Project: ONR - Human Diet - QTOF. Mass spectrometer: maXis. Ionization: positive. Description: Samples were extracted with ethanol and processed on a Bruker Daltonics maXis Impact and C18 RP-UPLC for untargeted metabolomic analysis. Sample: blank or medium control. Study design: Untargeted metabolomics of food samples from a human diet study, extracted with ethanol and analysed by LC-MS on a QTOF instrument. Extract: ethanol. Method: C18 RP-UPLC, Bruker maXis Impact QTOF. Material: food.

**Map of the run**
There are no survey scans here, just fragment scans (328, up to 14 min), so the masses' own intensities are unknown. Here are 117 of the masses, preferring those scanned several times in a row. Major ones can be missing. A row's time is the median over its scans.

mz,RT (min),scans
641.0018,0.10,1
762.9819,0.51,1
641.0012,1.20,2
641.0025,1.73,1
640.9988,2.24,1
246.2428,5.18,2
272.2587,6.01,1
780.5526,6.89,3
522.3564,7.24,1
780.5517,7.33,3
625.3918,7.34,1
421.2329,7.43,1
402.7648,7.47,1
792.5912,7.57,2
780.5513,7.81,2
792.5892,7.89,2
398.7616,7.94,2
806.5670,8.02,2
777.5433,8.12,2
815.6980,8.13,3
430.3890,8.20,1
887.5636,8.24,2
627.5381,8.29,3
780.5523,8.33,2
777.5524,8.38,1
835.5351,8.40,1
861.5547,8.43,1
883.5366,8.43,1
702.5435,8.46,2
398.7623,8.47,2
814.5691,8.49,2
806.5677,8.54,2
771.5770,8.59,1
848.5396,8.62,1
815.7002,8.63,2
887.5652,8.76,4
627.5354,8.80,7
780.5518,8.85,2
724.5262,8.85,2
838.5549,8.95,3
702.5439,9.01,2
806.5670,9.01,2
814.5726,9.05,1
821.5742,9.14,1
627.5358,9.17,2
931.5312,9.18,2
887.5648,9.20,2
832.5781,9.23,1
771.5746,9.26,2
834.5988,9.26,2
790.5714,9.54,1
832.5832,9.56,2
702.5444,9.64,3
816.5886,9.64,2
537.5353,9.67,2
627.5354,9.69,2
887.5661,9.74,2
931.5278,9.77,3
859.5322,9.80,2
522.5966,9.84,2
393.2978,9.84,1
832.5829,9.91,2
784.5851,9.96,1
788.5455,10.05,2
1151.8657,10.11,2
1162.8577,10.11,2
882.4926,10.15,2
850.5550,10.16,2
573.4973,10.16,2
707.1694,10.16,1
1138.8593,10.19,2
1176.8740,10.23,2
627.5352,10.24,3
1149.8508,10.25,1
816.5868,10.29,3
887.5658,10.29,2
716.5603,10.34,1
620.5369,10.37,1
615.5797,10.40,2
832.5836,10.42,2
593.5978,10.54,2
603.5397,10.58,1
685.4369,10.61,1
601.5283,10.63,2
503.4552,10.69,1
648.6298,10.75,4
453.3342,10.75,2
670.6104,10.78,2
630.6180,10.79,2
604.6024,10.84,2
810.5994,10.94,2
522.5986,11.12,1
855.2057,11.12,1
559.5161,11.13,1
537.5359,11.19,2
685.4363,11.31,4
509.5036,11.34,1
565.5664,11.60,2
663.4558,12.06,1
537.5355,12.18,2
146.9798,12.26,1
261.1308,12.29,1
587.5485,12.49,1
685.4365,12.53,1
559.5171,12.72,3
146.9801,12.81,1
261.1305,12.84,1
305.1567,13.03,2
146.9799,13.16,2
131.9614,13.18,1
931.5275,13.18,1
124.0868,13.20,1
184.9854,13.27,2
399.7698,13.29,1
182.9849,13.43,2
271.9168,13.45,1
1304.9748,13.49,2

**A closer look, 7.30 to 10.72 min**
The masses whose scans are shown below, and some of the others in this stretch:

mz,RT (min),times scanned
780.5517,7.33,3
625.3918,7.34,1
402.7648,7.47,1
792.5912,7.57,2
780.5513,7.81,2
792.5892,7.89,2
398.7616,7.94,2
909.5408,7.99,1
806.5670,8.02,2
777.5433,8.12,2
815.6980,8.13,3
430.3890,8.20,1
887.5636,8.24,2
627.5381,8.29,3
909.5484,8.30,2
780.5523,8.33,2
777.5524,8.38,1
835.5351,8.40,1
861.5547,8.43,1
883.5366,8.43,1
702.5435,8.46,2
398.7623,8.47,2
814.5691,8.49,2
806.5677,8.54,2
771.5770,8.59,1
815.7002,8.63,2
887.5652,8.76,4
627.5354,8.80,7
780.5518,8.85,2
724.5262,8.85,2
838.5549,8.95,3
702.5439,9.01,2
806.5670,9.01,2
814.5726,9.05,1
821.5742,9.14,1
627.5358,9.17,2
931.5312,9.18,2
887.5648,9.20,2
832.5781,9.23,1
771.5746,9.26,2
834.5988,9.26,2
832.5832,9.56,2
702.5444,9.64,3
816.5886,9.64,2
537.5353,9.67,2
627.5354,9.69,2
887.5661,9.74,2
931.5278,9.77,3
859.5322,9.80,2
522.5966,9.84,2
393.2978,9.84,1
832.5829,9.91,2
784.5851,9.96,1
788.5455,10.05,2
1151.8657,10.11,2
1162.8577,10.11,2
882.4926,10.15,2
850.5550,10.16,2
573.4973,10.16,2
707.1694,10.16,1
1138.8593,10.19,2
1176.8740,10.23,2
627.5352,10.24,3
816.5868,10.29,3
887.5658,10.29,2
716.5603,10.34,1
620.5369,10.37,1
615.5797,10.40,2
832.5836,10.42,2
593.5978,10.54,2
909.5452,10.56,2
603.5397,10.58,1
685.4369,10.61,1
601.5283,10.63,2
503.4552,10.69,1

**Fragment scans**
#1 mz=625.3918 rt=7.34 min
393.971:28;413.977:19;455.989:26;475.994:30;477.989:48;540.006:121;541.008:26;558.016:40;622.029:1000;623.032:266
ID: Best ion formula, uncertain: C34H57O10+. The call may need more than this one scan. Much of the strong signal is not assigned to this ion.

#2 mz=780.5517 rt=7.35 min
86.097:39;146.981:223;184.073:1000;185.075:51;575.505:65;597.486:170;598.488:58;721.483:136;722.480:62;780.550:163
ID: Best ion formula, uncertain: C42H80NNaO8P+. Estimated probability 0.62. Likely class: Glycerophospholipids.
Fragment ions:
  m/z 146.981 C2H5NaO4P+
  m/z 575.505 C37H67O4+
  m/z 780.550 C42H80NNaO8P+ (precursor)

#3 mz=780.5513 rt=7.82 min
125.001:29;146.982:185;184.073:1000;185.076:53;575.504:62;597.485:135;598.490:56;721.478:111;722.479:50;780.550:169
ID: Best ion formula, uncertain: C42H80NNaO8P+. Estimated probability 0.62. Likely class: Glycerophospholipids.
Fragment ions:
  m/z 146.982 C2H5NaO4P+
  m/z 721.478 C39H71NaO8P+
  m/z 780.550 C42H80NNaO8P+ (precursor)

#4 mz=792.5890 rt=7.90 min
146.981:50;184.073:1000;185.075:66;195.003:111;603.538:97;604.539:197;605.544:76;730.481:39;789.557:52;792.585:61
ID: Ion C46H83NO7P+, likely [M+H]+ of C46H82NO7P; structure open. Estimated probability 0.79. Likely class: Glycerophospholipids.

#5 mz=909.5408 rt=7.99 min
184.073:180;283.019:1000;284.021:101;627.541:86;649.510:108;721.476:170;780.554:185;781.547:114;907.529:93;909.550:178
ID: Tentatively the lipid PI 38:4 (C47H83O13P, [M+Na]+). Estimated probability 0.53.
Fragment ions:
  m/z 283.019 C6H13NaO9P+
  m/z 909.550 C47H83NaO13P+ (precursor)

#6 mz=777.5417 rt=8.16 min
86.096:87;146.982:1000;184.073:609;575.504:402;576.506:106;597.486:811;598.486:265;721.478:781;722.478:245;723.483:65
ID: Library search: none. No formula scored well. Mass differences fit C4H8 to 721.478.

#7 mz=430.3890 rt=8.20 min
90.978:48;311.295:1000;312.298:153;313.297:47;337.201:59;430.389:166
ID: Tentatively bis(2-hydroxyethyl)-methyl-(2-octadecanoyloxyethyl)azanium, CCCCCCCCCCCCCCCCCC(=O)OCC[N+](C)(CCO)CCO or a related isomer (C25H52NO4, [M]+). Estimated probability 0.62.
Fragment ions:
  m/z 311.295 C20H39O2+
  m/z 430.389 C25H52NO4+ (precursor)

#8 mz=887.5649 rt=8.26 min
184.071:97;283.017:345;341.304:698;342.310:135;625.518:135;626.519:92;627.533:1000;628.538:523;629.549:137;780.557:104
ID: Tentatively the lipid PI 38:4 (C47H83O13P, [M+H]+). This ion alone may not settle the call. Estimated probability 0.51.
Fragment ions:
  m/z 283.017 C15H8O4P+
  m/z 341.304 C21H41O3+
  m/z 627.533 C41H71O4+
  m/z 629.549 C41H73O4+

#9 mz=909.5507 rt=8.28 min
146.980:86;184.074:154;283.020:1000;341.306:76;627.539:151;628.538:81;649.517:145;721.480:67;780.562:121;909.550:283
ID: Tentatively the lipid PI 38:4 (C47H83O13P, [M+Na]+). Estimated probability 0.54.
Fragment ions:
  m/z 341.306 C21H41O3+
  m/z 909.550 C47H83NaO13P+ (precursor)

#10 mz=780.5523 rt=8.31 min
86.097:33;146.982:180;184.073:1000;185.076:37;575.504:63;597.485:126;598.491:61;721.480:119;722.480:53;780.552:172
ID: Best ion formula, uncertain: C42H80NNaO8P+. Estimated probability 0.62.
Fragment ions:
  m/z 146.982 C2H5NaO4P+
  m/z 575.504 C37H67O4+
  m/z 721.480 C39H71NaO8P+
  m/z 780.552 C42H80NNaO8P+ (precursor)

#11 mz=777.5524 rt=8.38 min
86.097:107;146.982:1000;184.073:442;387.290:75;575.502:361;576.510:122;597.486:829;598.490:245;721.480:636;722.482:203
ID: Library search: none. No formula scored well. Mass differences fit C6H12O6 to 597.486.

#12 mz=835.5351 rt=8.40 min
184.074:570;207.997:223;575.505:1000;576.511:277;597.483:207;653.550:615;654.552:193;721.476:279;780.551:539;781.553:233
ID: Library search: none. No formula scored well.

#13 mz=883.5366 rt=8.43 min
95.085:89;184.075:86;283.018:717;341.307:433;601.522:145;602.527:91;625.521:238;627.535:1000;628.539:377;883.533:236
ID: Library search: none. No formula scored well.

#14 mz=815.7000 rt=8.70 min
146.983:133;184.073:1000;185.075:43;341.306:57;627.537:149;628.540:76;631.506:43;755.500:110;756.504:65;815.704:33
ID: Likely the lipid SM 42:1;O2 (C47H95N2O6P, [M+H]+). This scan alone may not settle the call. Estimated probability 0.71.
Fragment ions:
  m/z 341.306 C21H41O3+
  m/z 631.506 C36H72O6P+
  m/z 815.704 C47H96N2O6P+ (precursor)

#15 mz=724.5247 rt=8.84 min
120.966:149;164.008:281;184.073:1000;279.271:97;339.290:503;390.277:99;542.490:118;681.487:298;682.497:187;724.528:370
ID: Best ion formula, uncertain: C39H76NNaO7P+. Estimated probability 0.69.
Fragment ions:
  m/z 164.008 C2H8NNaO4P+
  m/z 339.290 C21H39O3+
  m/z 542.490 C34H65NNaO2+
  m/z 724.528 C39H76NNaO7P+ (precursor)

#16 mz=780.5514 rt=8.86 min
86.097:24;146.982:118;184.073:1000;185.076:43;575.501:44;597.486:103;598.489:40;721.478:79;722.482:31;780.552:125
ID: Best ion formula, uncertain: C42H80NNaO8P+. Estimated probability 0.62.
Fragment ions:
  m/z 146.982 C2H5NaO4P+
  m/z 721.478 C39H71NaO8P+
  m/z 780.552 C42H80NNaO8P+ (precursor)

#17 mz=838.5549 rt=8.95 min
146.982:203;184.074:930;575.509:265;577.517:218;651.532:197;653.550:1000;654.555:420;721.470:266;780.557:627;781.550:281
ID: Best ion formula, uncertain: C44H82NNaO10P+. This ion alone may not settle the call. Estimated probability 0.80.
Fragment ions:
  m/z 146.982 C2H5NaO4P+

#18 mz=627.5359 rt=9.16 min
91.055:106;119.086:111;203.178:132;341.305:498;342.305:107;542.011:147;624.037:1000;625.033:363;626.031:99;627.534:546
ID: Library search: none. No formula scored well.

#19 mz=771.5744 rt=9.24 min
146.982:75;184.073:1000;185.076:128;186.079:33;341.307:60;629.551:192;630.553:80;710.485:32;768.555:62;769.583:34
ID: Composition C43H81NO8P+; not identified further. Estimated probability 0.96. Likely class: Glycerophospholipids. The selected precursor is its M+1 isotope peak.

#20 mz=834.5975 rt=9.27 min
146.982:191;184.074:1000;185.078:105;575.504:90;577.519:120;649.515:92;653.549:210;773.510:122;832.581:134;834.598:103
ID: Tentatively the lipid PC 40:6 (C48H84NO8P, [M+H]+). Estimated probability 0.66.
Fragment ions:
  m/z 575.504 C37H67O4+
  m/z 577.519 C37H69O4+
  m/z 649.515 C36H74O7P+
  m/z 834.598 C48H85NO8P+ (precursor)

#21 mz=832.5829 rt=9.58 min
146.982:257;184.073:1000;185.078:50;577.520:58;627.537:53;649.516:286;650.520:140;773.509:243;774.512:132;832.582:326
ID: Best ion formula, uncertain: C46H84NNaO8P+. Estimated probability 0.61.
Fragment ions:
  m/z 146.982 C2H5NaO4P+
  m/z 577.520 C37H69O4+
  m/z 627.537 C41H71O4+
  m/z 773.509 C43H75NaO8P+
  m/z 832.582 C46H84NNaO8P+ (precursor)

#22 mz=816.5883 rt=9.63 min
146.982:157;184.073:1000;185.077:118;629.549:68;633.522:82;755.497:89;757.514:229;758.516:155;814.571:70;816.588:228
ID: Best ion formula, uncertain: C46H84NNaO7P+. Estimated probability 0.85. Likely class: Glycerophospholipids.
Fragment ions:
  m/z 146.982 C2H5NaO4P+
  m/z 757.514 C43H75NaO7P+
  m/z 816.588 C46H84NNaO7P+ (precursor)

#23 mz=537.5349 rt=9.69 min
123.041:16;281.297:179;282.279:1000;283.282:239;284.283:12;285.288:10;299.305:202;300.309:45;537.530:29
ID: Tentatively N-[2-(hexadecanoylamino)ethyl]hexadecanamide, CCCCCCCCCCCCCCCC(=O)NCCNC(=O)CCCCCCCCCCCCCCC or a related isomer (C34H68N2O2, [M+H]+). Estimated probability 0.68.
Fragment ions:
  m/z 282.279 C18H36NO+
  m/z 299.305 C18H39N2O+
  m/z 537.530 C34H69N2O2+ (precursor)

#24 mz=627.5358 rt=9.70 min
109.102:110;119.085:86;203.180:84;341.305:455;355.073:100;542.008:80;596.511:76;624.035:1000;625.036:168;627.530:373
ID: Best ion formula, uncertain: C41H71O4+. Much of the strong signal is not assigned to this ion.

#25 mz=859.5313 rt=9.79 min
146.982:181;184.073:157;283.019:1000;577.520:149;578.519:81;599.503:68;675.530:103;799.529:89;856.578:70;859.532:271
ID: Likely the lipid PI 34:1 (C43H81O13P, [M+Na]+). Estimated probability 0.86.
Fragment ions:
  m/z 146.982 C2H5NaO4P+
  m/z 283.019 C6H13NaO9P+
  m/z 577.520 C37H69O4+
  m/z 859.532 C43H81NaO13P+ (precursor)

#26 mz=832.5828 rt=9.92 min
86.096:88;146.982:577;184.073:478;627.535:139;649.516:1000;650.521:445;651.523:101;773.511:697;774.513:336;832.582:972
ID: Best ion formula, uncertain: C46H84NNaO8P+. Estimated probability 0.61.
Fragment ions:
  m/z 86.096 C5H12N+
  m/z 146.982 C2H5NaO4P+
  m/z 773.511 C43H75NaO8P+

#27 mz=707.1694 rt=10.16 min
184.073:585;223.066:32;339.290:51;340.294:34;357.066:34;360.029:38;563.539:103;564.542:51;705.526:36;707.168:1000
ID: Reads as siloxane background ion. This scan alone may not settle the call. Estimated probability 0.93.

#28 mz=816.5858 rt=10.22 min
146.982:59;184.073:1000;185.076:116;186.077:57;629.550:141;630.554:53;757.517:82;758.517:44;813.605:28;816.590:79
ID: Best ion formula, uncertain: C46H84NNaO7P+. Estimated probability 0.85.
Fragment ions:
  m/z 146.982 C2H5NaO4P+
  m/z 757.517 C43H75NaO7P+
  m/z 816.590 C46H84NNaO7P+ (precursor)

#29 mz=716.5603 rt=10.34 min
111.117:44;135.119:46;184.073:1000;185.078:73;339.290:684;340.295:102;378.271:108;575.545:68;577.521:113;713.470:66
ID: Best ion formula, uncertain: C40H79NO7P+. Estimated probability 0.88.
Fragment ions:
  m/z 111.117 C8H15+
  m/z 339.290 C21H39O3+
  m/z 577.521 C37H69O4+

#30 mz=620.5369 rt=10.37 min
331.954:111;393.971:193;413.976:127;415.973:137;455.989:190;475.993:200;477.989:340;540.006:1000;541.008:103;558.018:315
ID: Reads as inorganic or metal-containing ion. Estimated probability 0.80.

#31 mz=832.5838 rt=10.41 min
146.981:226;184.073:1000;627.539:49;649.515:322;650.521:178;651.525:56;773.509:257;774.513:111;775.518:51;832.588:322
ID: Best ion formula, uncertain: C46H84NNaO8P+. Estimated probability 0.61. Likely class: Glycerophospholipids.
Fragment ions:
  m/z 146.981 C2H5NaO4P+
  m/z 773.509 C43H75NaO8P+
  m/z 832.588 C46H84NNaO8P+ (precursor)

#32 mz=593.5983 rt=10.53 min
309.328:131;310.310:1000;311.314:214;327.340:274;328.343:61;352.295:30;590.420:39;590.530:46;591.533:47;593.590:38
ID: Best ion formula, uncertain: C38H77N2O2+. The call may need more than this one scan. Estimated probability 0.71.
Structure candidates for C38H76N2O2 [M+H]+, most likely first:
  0.41 CCCCCCCCCCCCCCCCCC(=O)NCCNC(=O)CCCCCCCCCCCCCCCCC
  0.59 something else
Fragment ions:
  m/z 309.328 C20H41N2+
  m/z 310.310 C20H40NO+

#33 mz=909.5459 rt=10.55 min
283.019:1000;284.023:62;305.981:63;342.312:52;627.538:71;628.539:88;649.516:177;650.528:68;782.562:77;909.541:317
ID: Ion C47H83NaO13P+, likely [M+Na]+ of C47H83O13P; structure open. Estimated probability 0.86.
Fragment ions:
  m/z 283.019 C6H13NaO9P+
  m/z 909.541 C47H83NaO13P+ (precursor)

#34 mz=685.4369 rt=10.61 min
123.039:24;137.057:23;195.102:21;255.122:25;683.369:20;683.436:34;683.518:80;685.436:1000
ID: Best ion formula, uncertain: C42H63NaO4P+. This ion alone may not settle the call.

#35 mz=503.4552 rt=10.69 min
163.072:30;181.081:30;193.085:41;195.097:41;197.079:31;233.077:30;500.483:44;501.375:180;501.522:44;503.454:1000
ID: Composition C30H60N2NaO2+; not identified further. This ion alone may not settle the call.

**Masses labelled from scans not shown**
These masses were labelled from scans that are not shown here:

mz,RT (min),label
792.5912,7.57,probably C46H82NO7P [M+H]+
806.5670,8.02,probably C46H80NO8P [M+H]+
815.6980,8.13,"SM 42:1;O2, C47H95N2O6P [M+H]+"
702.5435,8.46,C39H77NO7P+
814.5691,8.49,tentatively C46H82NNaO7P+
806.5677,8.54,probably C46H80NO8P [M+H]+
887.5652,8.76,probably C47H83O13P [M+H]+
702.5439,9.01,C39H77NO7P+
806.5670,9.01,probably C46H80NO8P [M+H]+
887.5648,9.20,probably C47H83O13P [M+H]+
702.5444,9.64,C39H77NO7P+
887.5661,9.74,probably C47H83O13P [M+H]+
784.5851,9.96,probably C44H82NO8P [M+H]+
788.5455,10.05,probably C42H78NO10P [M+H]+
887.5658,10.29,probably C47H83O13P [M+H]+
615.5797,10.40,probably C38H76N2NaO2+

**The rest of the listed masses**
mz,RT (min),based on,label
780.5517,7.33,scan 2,tentatively C42H80NNaO8P+
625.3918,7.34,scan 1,tentatively C34H57O10+ (the spectrum may be mixed)
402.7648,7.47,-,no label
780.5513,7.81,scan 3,tentatively C42H80NNaO8P+
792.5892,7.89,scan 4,probably C46H82NO7P [M+H]+
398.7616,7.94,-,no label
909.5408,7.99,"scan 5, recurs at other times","tentatively PI 38:4, C47H83O13P [M+Na]+ (perhaps background, or a peak's tail)"
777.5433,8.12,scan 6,no label
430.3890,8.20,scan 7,"tentatively bis(2-hydroxyethyl)-methyl-(2-octadecanoyloxyethyl)azanium or an isomer, C25H52NO4 [M]+, usually a lab contaminant"
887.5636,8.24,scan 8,"tentatively PI 38:4, C47H83O13P [M+H]+"
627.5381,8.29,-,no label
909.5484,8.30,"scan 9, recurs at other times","tentatively PI 38:4, C47H83O13P [M+Na]+ (perhaps background, or a peak's tail)"
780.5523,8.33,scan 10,tentatively C42H80NNaO8P+
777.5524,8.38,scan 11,no label
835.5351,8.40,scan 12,no label
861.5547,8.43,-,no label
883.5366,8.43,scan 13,no label
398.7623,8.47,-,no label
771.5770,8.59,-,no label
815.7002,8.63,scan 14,"likely SM 42:1;O2, C47H95N2O6P [M+H]+"
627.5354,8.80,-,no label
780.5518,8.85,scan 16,tentatively C42H80NNaO8P+
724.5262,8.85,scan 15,tentatively C39H76NNaO7P+
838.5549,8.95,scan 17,tentatively C44H82NNaO10P+
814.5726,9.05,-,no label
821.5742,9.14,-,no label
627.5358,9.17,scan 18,no label
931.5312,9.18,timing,probably [M+2Na-H]+ of the molecule that gives 887.5648 (C47H83O13P)
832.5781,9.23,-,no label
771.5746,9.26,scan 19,perhaps an isotope peak of C43H81NO8P+
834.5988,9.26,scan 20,"tentatively PC 40:6, C48H84NO8P [M+H]+"
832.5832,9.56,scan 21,tentatively C46H84NNaO8P+
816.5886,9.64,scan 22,tentatively C46H84NNaO7P+
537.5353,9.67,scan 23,"tentatively N-[2-(hexadecanoylamino)ethyl]hexadecanamide or an isomer, C34H68N2O2 [M+H]+, usually a lab contaminant"
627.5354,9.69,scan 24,tentatively C41H71O4+ (the spectrum may be mixed)
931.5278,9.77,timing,probably [M+2Na-H]+ of the molecule that gives 887.5661 (C47H83O13P)
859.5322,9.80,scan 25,"likely PI 34:1, C43H81O13P [M+Na]+"
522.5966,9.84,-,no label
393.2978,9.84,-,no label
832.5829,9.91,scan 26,tentatively C46H84NNaO8P+
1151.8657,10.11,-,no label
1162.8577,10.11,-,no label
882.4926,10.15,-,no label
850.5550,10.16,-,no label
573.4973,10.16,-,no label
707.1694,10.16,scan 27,probably a siloxane background ion
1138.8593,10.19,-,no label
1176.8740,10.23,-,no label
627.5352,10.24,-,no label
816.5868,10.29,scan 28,tentatively C46H84NNaO7P+
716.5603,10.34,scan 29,tentatively C40H79NO7P+
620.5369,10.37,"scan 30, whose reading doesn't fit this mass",no label
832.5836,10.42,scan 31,tentatively C46H84NNaO8P+
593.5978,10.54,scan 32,tentatively C38H77N2O2+
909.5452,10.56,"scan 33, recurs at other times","probably C47H83O13P [M+Na]+ (perhaps background, or a peak's tail)"
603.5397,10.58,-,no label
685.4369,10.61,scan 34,tentatively C42H63NaO4P+
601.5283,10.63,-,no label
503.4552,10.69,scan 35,probably C30H60N2NaO2+

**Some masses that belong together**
- At 9.20 min, 2 masses probably come from one molecule, C47H83O13P: 887.5648 [M+H]+ and 931.5312 [M+2Na-H]+.
- At 9.74 min, 2 masses probably come from one molecule, C47H83O13P: 887.5661 [M+H]+ and 931.5278 [M+2Na-H]+.